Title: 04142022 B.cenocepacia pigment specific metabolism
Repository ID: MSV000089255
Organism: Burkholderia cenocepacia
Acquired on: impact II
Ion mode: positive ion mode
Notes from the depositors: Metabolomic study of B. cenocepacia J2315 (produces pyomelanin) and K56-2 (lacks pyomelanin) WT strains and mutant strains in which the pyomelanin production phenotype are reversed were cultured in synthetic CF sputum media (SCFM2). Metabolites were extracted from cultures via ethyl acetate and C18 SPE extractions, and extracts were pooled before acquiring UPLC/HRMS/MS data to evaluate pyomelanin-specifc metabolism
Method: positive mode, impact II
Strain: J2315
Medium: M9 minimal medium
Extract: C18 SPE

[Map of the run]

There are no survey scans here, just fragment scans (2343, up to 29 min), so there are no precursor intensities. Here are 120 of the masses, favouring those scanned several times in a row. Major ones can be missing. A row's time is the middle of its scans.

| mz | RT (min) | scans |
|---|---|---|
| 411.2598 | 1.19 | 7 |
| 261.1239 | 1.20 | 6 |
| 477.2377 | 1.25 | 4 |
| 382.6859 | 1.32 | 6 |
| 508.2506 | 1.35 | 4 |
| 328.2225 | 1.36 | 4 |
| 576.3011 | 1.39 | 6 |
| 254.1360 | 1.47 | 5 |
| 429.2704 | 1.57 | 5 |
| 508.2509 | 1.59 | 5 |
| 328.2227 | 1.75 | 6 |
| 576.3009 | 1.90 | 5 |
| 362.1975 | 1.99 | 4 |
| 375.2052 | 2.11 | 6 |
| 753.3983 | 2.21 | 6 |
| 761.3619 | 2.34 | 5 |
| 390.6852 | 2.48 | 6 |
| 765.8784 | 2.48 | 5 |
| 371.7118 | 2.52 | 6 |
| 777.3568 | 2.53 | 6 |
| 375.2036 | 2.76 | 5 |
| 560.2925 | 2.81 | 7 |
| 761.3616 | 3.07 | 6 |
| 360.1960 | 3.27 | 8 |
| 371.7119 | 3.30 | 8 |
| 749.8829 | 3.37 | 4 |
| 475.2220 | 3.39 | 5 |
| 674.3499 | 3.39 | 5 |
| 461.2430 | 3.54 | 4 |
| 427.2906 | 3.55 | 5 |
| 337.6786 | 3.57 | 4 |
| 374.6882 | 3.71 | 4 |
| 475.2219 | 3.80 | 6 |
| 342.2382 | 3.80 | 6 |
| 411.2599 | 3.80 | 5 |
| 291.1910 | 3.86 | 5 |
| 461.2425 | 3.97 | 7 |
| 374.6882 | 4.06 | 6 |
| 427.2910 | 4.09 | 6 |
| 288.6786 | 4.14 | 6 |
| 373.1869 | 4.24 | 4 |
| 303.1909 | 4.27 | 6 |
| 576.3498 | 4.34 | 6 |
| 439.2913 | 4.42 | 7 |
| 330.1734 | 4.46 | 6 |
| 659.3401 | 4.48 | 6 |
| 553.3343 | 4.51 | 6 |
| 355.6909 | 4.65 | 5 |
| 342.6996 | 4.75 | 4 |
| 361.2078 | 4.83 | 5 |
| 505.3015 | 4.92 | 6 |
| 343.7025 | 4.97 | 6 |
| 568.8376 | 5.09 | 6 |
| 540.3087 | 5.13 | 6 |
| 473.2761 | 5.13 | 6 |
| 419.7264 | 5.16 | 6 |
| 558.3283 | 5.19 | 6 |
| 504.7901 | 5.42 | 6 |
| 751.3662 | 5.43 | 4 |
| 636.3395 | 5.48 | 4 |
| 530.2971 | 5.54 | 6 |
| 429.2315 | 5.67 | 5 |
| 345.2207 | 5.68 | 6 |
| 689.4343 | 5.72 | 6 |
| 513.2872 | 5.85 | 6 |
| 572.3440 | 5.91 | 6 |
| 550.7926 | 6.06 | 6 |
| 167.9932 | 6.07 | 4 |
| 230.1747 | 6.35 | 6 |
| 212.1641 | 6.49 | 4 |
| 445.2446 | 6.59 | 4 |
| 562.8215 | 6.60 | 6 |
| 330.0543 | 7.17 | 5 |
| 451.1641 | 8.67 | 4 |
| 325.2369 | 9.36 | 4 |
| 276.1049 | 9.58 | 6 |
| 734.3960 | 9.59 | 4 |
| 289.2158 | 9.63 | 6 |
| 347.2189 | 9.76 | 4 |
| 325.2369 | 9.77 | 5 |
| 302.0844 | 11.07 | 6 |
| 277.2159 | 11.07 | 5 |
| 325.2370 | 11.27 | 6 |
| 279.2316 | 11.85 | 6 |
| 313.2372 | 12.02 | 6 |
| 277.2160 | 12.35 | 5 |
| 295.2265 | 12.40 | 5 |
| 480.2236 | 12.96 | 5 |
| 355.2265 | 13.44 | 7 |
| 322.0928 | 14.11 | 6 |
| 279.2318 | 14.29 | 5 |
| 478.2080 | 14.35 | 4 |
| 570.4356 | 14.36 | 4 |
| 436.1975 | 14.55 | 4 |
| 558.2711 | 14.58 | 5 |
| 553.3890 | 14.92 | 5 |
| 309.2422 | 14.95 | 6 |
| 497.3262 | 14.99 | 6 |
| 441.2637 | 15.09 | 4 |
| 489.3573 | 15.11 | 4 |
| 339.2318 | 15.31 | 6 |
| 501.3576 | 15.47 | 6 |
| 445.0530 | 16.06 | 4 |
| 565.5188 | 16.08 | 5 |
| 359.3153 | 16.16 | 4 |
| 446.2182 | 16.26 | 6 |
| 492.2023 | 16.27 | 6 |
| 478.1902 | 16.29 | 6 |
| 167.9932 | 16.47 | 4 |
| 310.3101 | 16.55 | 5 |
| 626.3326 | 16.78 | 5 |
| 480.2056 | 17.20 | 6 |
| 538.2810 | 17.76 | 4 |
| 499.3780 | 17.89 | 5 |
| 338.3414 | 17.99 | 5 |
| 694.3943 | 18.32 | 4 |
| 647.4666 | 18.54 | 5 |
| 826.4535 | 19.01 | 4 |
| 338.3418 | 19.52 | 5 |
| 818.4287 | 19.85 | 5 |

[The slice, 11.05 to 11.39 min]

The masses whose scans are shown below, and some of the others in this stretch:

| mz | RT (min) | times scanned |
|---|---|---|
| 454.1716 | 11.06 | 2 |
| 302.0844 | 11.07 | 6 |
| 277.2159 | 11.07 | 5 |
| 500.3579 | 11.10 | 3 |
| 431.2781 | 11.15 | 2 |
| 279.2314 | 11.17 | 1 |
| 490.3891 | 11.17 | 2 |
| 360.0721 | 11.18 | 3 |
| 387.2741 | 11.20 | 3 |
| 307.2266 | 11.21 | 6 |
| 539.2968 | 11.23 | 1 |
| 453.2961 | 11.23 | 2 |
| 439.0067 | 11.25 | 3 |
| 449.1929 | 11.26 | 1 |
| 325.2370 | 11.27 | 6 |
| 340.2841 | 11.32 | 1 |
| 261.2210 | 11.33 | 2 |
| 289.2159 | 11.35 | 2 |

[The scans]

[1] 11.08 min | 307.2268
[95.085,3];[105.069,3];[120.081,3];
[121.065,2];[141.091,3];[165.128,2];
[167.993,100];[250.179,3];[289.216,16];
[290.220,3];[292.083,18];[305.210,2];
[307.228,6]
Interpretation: C19H31O3+; most likely C19H30O3 as [M+H]+. No structure assigned. Some main peaks are unassigned, so the spectrum may be mixed.

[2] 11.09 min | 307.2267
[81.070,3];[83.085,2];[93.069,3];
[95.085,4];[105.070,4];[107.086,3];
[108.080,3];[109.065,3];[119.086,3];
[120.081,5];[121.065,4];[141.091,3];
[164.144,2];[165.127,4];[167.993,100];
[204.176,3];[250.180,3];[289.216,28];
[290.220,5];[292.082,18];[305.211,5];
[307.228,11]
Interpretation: C19H31O3+; most likely C19H30O3 as [M+H]+. No structure assigned. Some main peaks are unassigned, so the spectrum may be mixed.

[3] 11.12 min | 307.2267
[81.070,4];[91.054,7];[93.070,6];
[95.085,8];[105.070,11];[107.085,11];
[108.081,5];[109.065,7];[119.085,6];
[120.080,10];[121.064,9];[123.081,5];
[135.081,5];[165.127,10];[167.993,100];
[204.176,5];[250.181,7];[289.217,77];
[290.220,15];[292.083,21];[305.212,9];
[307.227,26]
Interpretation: C19H31O3+; most likely C19H30O3 as [M+H]+. No structure assigned.

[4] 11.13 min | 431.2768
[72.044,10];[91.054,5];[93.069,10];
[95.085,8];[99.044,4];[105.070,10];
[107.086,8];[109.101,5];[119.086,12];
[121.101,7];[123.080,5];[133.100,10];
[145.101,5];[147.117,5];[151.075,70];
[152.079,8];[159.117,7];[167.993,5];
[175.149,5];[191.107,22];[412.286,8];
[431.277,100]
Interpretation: Ion formula probably C26H39O5+.
Peak formulas, by exact mass:
m/z 431.277 C26H39O5+ (precursor)
m/z 159.117 C12H15+
m/z 151.075 C9H11O2+
m/z 147.117 C11H15+
m/z 145.101 C11H13+
m/z 133.100 C10H13+
m/z 123.080 C8H11O+
m/z 121.101 C9H13+
m/z 119.086 C9H11+
m/z 109.101 C8H13+
m/z 107.086 C8H11+
m/z 105.070 C8H9+
m/z 99.044 C5H7O2+
m/z 95.085 C7H11+
m/z 93.069 C7H9+
m/z 91.054 C7H7+

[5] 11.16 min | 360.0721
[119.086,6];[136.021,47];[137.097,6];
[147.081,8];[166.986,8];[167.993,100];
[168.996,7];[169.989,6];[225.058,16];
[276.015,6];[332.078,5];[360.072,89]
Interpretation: C18H18NO3S2+; most likely C18H17NO3S2 as [M+H]+. No structure assigned. Likely class: Benzothiazoles.
Peak formulas, by exact mass:
m/z 360.072 C18H18NO3S2+ (precursor)
m/z 332.078 C17H18NO2S2+ (loss of CO)
m/z 276.015 C13H10NO2S2+ (loss of C5H8O)
m/z 225.058 C11H13O3S+
m/z 167.993 C7H6NS2+
m/z 137.097 C9H13O+
m/z 136.021 C7H6NS+
m/z 119.086 C9H11+

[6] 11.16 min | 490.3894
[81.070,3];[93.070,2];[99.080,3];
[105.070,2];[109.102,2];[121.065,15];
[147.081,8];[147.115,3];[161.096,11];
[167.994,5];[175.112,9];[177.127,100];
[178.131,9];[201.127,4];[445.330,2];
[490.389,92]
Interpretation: Ion formula C30H52NO4+; adduct and structure open.
Peak formulas, by exact mass:
m/z 490.389 C30H52NO4+ (precursor)
m/z 201.127 C14H17O+
m/z 177.127 C12H17O+
m/z 175.112 C12H15O+
m/z 161.096 C11H13O+
m/z 121.065 C8H9O+

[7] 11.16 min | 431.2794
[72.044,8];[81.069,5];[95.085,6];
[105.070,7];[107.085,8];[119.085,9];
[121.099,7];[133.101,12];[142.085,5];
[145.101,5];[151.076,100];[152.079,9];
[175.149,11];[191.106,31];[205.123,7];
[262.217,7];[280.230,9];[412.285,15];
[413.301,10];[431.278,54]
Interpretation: By mass alone: 145.101 C11H13+, 133.101 C10H13+, 119.085 C9H11+, 107.085 C8H11+, 105.070 C8H9+, 95.085 C7H11+, 81.069 C6H9+, 72.044 C3H6NO+. Formula: undetermined. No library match.

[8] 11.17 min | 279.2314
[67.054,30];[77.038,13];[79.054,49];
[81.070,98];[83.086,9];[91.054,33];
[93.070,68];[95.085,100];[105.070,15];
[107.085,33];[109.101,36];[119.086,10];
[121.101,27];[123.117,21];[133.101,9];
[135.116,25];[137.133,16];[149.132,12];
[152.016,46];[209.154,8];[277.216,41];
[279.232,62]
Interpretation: Ion formula probably C18H31O2+. The call may need more than this one scan.
Peak formulas, by exact mass:
m/z 279.232 C18H31O2+ (precursor)
m/z 149.132 C11H17+
m/z 137.133 C10H17+
m/z 135.116 C10H15+
m/z 133.101 C10H13+
m/z 123.117 C9H15+
m/z 121.101 C9H13+
m/z 119.086 C9H11+
m/z 109.101 C8H13+
m/z 107.085 C8H11+
m/z 105.070 C8H9+
m/z 95.085 C7H11+
m/z 93.070 C7H9+
m/z 91.054 C7H7+
m/z 83.086 C6H11+
m/z 81.070 C6H9+
m/z 79.054 C6H7+
m/z 77.038 C6H5+
m/z 67.054 C5H7+

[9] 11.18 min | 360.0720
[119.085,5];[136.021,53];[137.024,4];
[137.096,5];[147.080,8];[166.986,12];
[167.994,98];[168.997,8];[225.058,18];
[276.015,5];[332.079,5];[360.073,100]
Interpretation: C18H18NO3S2+; most likely C18H17NO3S2 as [M+H]+. No structure assigned. Likely class: Benzothiazoles.
Peak formulas, by exact mass:
m/z 360.073 C18H18NO3S2+ (precursor)
m/z 276.015 C13H10NO2S2+ (loss of C5H8O)
m/z 225.058 C11H13O3S+
m/z 167.994 C7H6NS2+
m/z 166.986 C7H5NS2+•
m/z 147.080 C10H11O+
m/z 137.096 C9H13O+
m/z 136.021 C7H6NS+
m/z 119.085 C9H11+

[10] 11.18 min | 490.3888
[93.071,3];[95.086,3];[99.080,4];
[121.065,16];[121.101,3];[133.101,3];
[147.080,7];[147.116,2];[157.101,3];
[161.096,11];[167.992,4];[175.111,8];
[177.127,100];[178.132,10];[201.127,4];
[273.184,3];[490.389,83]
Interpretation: Ion formula C30H52NO4+; adduct and structure open.
Peak formulas, by exact mass:
m/z 490.389 C30H52NO4+ (precursor)
m/z 177.127 C12H17O+
m/z 175.111 C12H15O+
m/z 161.096 C11H13O+
m/z 147.080 C10H11O+
m/z 121.065 C8H9O+

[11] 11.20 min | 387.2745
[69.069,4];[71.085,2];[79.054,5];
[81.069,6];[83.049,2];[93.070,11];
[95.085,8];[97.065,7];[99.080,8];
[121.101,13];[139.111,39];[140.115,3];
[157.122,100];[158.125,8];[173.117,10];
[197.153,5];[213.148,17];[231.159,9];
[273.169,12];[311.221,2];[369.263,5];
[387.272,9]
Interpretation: Candidate ion formulas, none certain: C21H39O6+ 0.85; C22H35N4O2+ 0.14. Top candidate: [M+H]+ of C21H38O6. If C21H39O6+: assigned product ions: 369.263 C21H37O5+, 273.169 C14H25O5+, 231.159 C12H23O4+, 213.148 C12H21O3+, 197.153 C12H21O2+, 173.117 C9H17O3+, 157.122 C9H17O2+, 139.111 C9H15O+, 121.101 C9H13+, 99.080 C6H11O+, 97.065 C6H9O+, 95.085 C7H11+, 93.070 C7H9+, 81.069 C6H9+, 79.054 C6H7+. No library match.

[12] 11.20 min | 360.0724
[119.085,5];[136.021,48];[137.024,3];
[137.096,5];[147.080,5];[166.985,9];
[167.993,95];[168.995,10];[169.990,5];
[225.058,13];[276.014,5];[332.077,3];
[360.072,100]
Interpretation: C18H18NO3S2+; most likely C18H17NO3S2 as [M+H]+. No structure assigned.
Peak formulas, by exact mass:
m/z 360.072 C18H18NO3S2+ (precursor)
m/z 276.014 C13H10NO2S2+ (loss of C5H8O)
m/z 225.058 C11H13O3S+
m/z 169.990 C6H4NO3S+
m/z 167.993 C7H6NS2+
m/z 147.080 C10H11O+
m/z 137.096 C9H13O+
m/z 136.021 C7H6NS+
m/z 119.085 C9H11+

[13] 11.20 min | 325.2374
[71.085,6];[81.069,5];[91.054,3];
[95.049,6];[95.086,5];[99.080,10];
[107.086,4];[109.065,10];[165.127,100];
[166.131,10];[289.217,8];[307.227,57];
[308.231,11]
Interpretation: Ion formula probably C19H33O4+.
Peak formulas, by exact mass:
m/z 307.227 C19H31O3+ (loss of H2O)
m/z 289.217 C19H29O2+ (loss of 2 H2O)
m/z 165.127 C11H17O+
m/z 109.065 C7H9O+
m/z 99.080 C6H11O+
m/z 95.086 C7H11+
m/z 95.049 C6H7O+
m/z 81.069 C6H9+
m/z 71.085 C5H11+

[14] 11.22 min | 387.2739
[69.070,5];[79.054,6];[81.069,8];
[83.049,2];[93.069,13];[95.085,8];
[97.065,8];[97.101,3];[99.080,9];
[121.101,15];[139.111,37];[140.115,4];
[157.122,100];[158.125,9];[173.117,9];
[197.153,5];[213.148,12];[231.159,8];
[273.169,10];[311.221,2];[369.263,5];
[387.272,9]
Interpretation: Level 4: C21H38O6 | [M+H]+.
Peak formulas, by exact mass:
m/z 387.272 C21H39O6+ (precursor)
m/z 369.263 C21H37O5+ (loss of H2O)
m/z 273.169 C14H25O5+
m/z 231.159 C12H23O4+
m/z 213.148 C12H21O3+
m/z 197.153 C12H21O2+
m/z 173.117 C9H17O3+
m/z 157.122 C9H17O2+
m/z 139.111 C9H15O+
m/z 121.101 C9H13+
m/z 99.080 C6H11O+
m/z 97.065 C6H9O+
m/z 95.085 C7H11+
m/z 93.069 C7H9+
m/z 81.069 C6H9+
m/z 79.054 C6H7+
m/z 69.070 C5H9+

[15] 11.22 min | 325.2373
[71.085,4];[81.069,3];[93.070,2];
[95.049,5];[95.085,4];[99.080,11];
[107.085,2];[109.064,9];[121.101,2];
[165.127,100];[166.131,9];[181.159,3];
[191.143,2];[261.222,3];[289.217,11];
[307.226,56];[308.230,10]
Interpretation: Ion formula probably C19H33O4+.
Peak formulas, by exact mass:
m/z 307.226 C19H31O3+ (loss of H2O)
m/z 289.217 C19H29O2+ (loss of 2 H2O)
m/z 165.127 C11H17O+
m/z 109.064 C7H9O+
m/z 99.080 C6H11O+
m/z 95.085 C7H11+
m/z 95.049 C6H7O+

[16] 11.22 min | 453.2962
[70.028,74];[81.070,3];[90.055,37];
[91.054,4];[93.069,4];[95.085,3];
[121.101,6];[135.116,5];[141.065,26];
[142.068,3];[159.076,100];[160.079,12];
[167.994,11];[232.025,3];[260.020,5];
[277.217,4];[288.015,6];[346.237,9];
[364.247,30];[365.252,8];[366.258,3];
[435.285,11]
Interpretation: Ion formula C24H41N2O6+; adduct and structure open. Likely class: Carboxylic acids and derivatives.
Peak formulas, by exact mass:
m/z 435.285 C24H39N2O5+ (loss of H2O)
m/z 364.247 C21H34NO4+ (loss of C3H7NO2)
m/z 346.237 C21H32NO3+
m/z 159.076 C6H11N2O3+
m/z 141.065 C6H9N2O2+
m/z 135.116 C10H15+
m/z 121.101 C9H13+
m/z 91.054 C7H7+
m/z 90.055 C3H8NO2+
m/z 70.028 C3H4NO+

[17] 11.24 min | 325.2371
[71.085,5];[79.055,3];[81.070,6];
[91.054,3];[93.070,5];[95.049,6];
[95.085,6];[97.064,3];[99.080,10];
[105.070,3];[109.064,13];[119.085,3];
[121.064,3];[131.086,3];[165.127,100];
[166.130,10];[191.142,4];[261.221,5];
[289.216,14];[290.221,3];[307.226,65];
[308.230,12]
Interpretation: C19H33O4+; most likely C19H32O4 as [M+H]+. No structure assigned.
Peak formulas, by exact mass:
m/z 307.226 C19H31O3+ (loss of H2O)
m/z 289.216 C19H29O2+ (loss of 2 H2O)
m/z 261.221 C18H29O+ (loss of CH2O2 + H2O)
m/z 191.142 C13H19O+
m/z 165.127 C11H17O+
m/z 109.064 C7H9O+
m/z 99.080 C6H11O+
m/z 95.085 C7H11+
m/z 95.049 C6H7O+
m/z 93.070 C7H9+
m/z 81.070 C6H9+
m/z 71.085 C5H11+

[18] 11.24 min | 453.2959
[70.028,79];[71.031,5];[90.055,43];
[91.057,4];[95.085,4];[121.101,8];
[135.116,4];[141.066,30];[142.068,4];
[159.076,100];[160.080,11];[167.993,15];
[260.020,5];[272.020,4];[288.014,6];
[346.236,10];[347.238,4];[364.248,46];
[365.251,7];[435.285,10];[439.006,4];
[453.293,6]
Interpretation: Ion formula C24H41N2O6+; adduct and structure open. Likely class: Carboxylic acids and derivatives.
Peak formulas, by exact mass:
m/z 453.293 C24H41N2O6+ (precursor)
m/z 435.285 C24H39N2O5+ (loss of H2O)
m/z 364.248 C21H34NO4+ (loss of C3H7NO2)
m/z 346.236 C21H32NO3+
m/z 159.076 C6H11N2O3+
m/z 141.066 C6H9N2O2+
m/z 121.101 C9H13+
m/z 90.055 C3H8NO2+
m/z 70.028 C3H4NO+

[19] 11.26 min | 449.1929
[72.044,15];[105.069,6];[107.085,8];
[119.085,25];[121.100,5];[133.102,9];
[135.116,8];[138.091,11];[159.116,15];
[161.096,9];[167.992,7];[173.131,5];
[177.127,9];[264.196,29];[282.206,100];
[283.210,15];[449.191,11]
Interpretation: By mass alone: 159.116 C12H15+, 135.116 C10H15+, 119.085 C9H11+, 107.085 C8H11+, 72.044 C3H6NO+. Formula: undetermined. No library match.

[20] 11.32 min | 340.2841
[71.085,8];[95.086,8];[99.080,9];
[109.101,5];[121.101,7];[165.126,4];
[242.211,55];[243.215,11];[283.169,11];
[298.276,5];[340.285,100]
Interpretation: Ion formula C20H38NO3+; adduct and structure open.
Peak formulas, by exact mass:
m/z 340.285 C20H38NO3+ (precursor)
m/z 242.211 C14H28NO2+ (loss of C6H10O)
m/z 165.126 C11H17O+
m/z 121.101 C9H13+
m/z 109.101 C8H13+
m/z 99.080 C6H11O+
m/z 95.086 C7H11+
m/z 71.085 C5H11+

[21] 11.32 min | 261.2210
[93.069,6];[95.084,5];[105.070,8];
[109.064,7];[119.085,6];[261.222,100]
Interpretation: C18H29O+; most likely C18H28O as [M+H]+. No structure assigned.
Peak formulas, by exact mass:
m/z 261.222 C18H29O+ (precursor)
m/z 119.085 C9H11+
m/z 109.064 C7H9O+
m/z 105.070 C8H9+
m/z 95.084 C7H11+
m/z 93.069 C7H9+

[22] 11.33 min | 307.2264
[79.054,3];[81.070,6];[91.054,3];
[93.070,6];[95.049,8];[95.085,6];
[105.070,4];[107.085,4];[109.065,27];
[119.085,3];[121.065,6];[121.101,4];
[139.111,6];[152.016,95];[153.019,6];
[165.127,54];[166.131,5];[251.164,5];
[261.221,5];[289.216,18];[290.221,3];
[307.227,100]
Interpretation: Ion formula C19H31O3+; adduct and structure open.
Structure candidates for C19H30O3 [M+H]+, most likely first:
9-(3-methyl-5-pentylfuran-2-yl)non-8-enoic acid, CCCCCc1cc(C)c(C=CCCCCCCC(=O)O)o1, p=0.17
not listed, p=0.83
Peak formulas, by exact mass:
m/z 307.227 C19H31O3+ (precursor)
m/z 289.216 C19H29O2+ (loss of H2O)
m/z 261.221 C18H29O+ (loss of CH2O2)
m/z 251.164 C15H23O3+ (loss of C4H8)
m/z 165.127 C11H17O+
m/z 139.111 C9H15O+
m/z 121.101 C9H13+
m/z 121.065 C8H9O+
m/z 109.065 C7H9O+
m/z 107.085 C8H11+
m/z 95.085 C7H11+
m/z 95.049 C6H7O+
m/z 93.070 C7H9+
m/z 81.070 C6H9+

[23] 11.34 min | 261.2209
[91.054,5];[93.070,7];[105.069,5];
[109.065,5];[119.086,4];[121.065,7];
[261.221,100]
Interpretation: Ion formula C18H29O+; adduct and structure open.
Peak formulas, by exact mass:
m/z 261.221 C18H29O+ (precursor)
m/z 121.065 C8H9O+
m/z 119.086 C9H11+
m/z 109.065 C7H9O+
m/z 105.069 C8H9+
m/z 93.070 C7H9+
m/z 91.054 C7H7+

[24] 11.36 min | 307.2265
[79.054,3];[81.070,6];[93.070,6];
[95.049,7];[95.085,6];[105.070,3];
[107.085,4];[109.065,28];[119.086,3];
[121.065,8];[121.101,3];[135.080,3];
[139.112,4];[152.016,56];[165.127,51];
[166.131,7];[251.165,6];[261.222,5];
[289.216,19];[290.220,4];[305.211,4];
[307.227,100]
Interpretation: Ion formula C19H31O3+; adduct and structure open.
Structure candidates for C19H30O3 [M+H]+, most likely first:
9-(3-methyl-5-pentylfuran-2-yl)non-8-enoic acid, CCCCCc1cc(C)c(C=CCCCCCCC(=O)O)o1, p=0.17
not listed, p=0.83
Peak formulas, by exact mass:
m/z 307.227 C19H31O3+ (precursor)
m/z 289.216 C19H29O2+ (loss of H2O)
m/z 261.222 C18H29O+ (loss of CH2O2)
m/z 165.127 C11H17O+
m/z 139.112 C9H15O+
m/z 135.080 C9H11O+
m/z 121.101 C9H13+
m/z 121.065 C8H9O+
m/z 119.086 C9H11+
m/z 109.065 C7H9O+
m/z 107.085 C8H11+
m/z 105.070 C8H9+
m/z 95.085 C7H11+
m/z 95.049 C6H7O+
m/z 93.070 C7H9+
m/z 81.070 C6H9+
m/z 79.054 C6H7+

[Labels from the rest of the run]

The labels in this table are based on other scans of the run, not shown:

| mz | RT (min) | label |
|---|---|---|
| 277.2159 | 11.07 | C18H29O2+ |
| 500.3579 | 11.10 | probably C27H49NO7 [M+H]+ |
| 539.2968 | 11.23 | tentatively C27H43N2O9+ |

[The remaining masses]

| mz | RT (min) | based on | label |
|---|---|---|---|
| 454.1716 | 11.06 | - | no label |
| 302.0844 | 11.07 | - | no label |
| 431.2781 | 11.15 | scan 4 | tentatively C26H39O5+ |
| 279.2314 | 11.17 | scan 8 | tentatively C18H31O2+ |
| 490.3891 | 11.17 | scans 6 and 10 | C30H52NO4+ |
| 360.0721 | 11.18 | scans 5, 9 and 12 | probably C18H17NO3S2 [M+H]+ |
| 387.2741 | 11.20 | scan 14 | probably C21H38O6 [M+H]+ |
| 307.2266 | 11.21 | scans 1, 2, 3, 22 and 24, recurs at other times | probably C19H30O3 [M+H]+ (the spectrum may be mixed) (perhaps background, or a peak's tail) |
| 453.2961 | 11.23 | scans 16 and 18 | C24H41N2O6+ |
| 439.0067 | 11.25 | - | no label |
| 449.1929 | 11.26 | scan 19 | no label |
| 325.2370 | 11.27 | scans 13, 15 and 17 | probably C19H32O4 [M+H]+ |
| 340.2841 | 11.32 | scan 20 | C20H38NO3+ |
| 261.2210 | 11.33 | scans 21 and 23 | probably C18H28O [M+H]+ |
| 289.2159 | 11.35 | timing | probably [M+H-2H2O]+ of the molecule that gives 325.2370 (C19H32O4) |

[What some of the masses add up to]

- At 11.27 min, 2 masses probably come from one molecule, C19H32O4: 325.2370 [M+H]+ and 289.2159 [M+H-2H2O]+.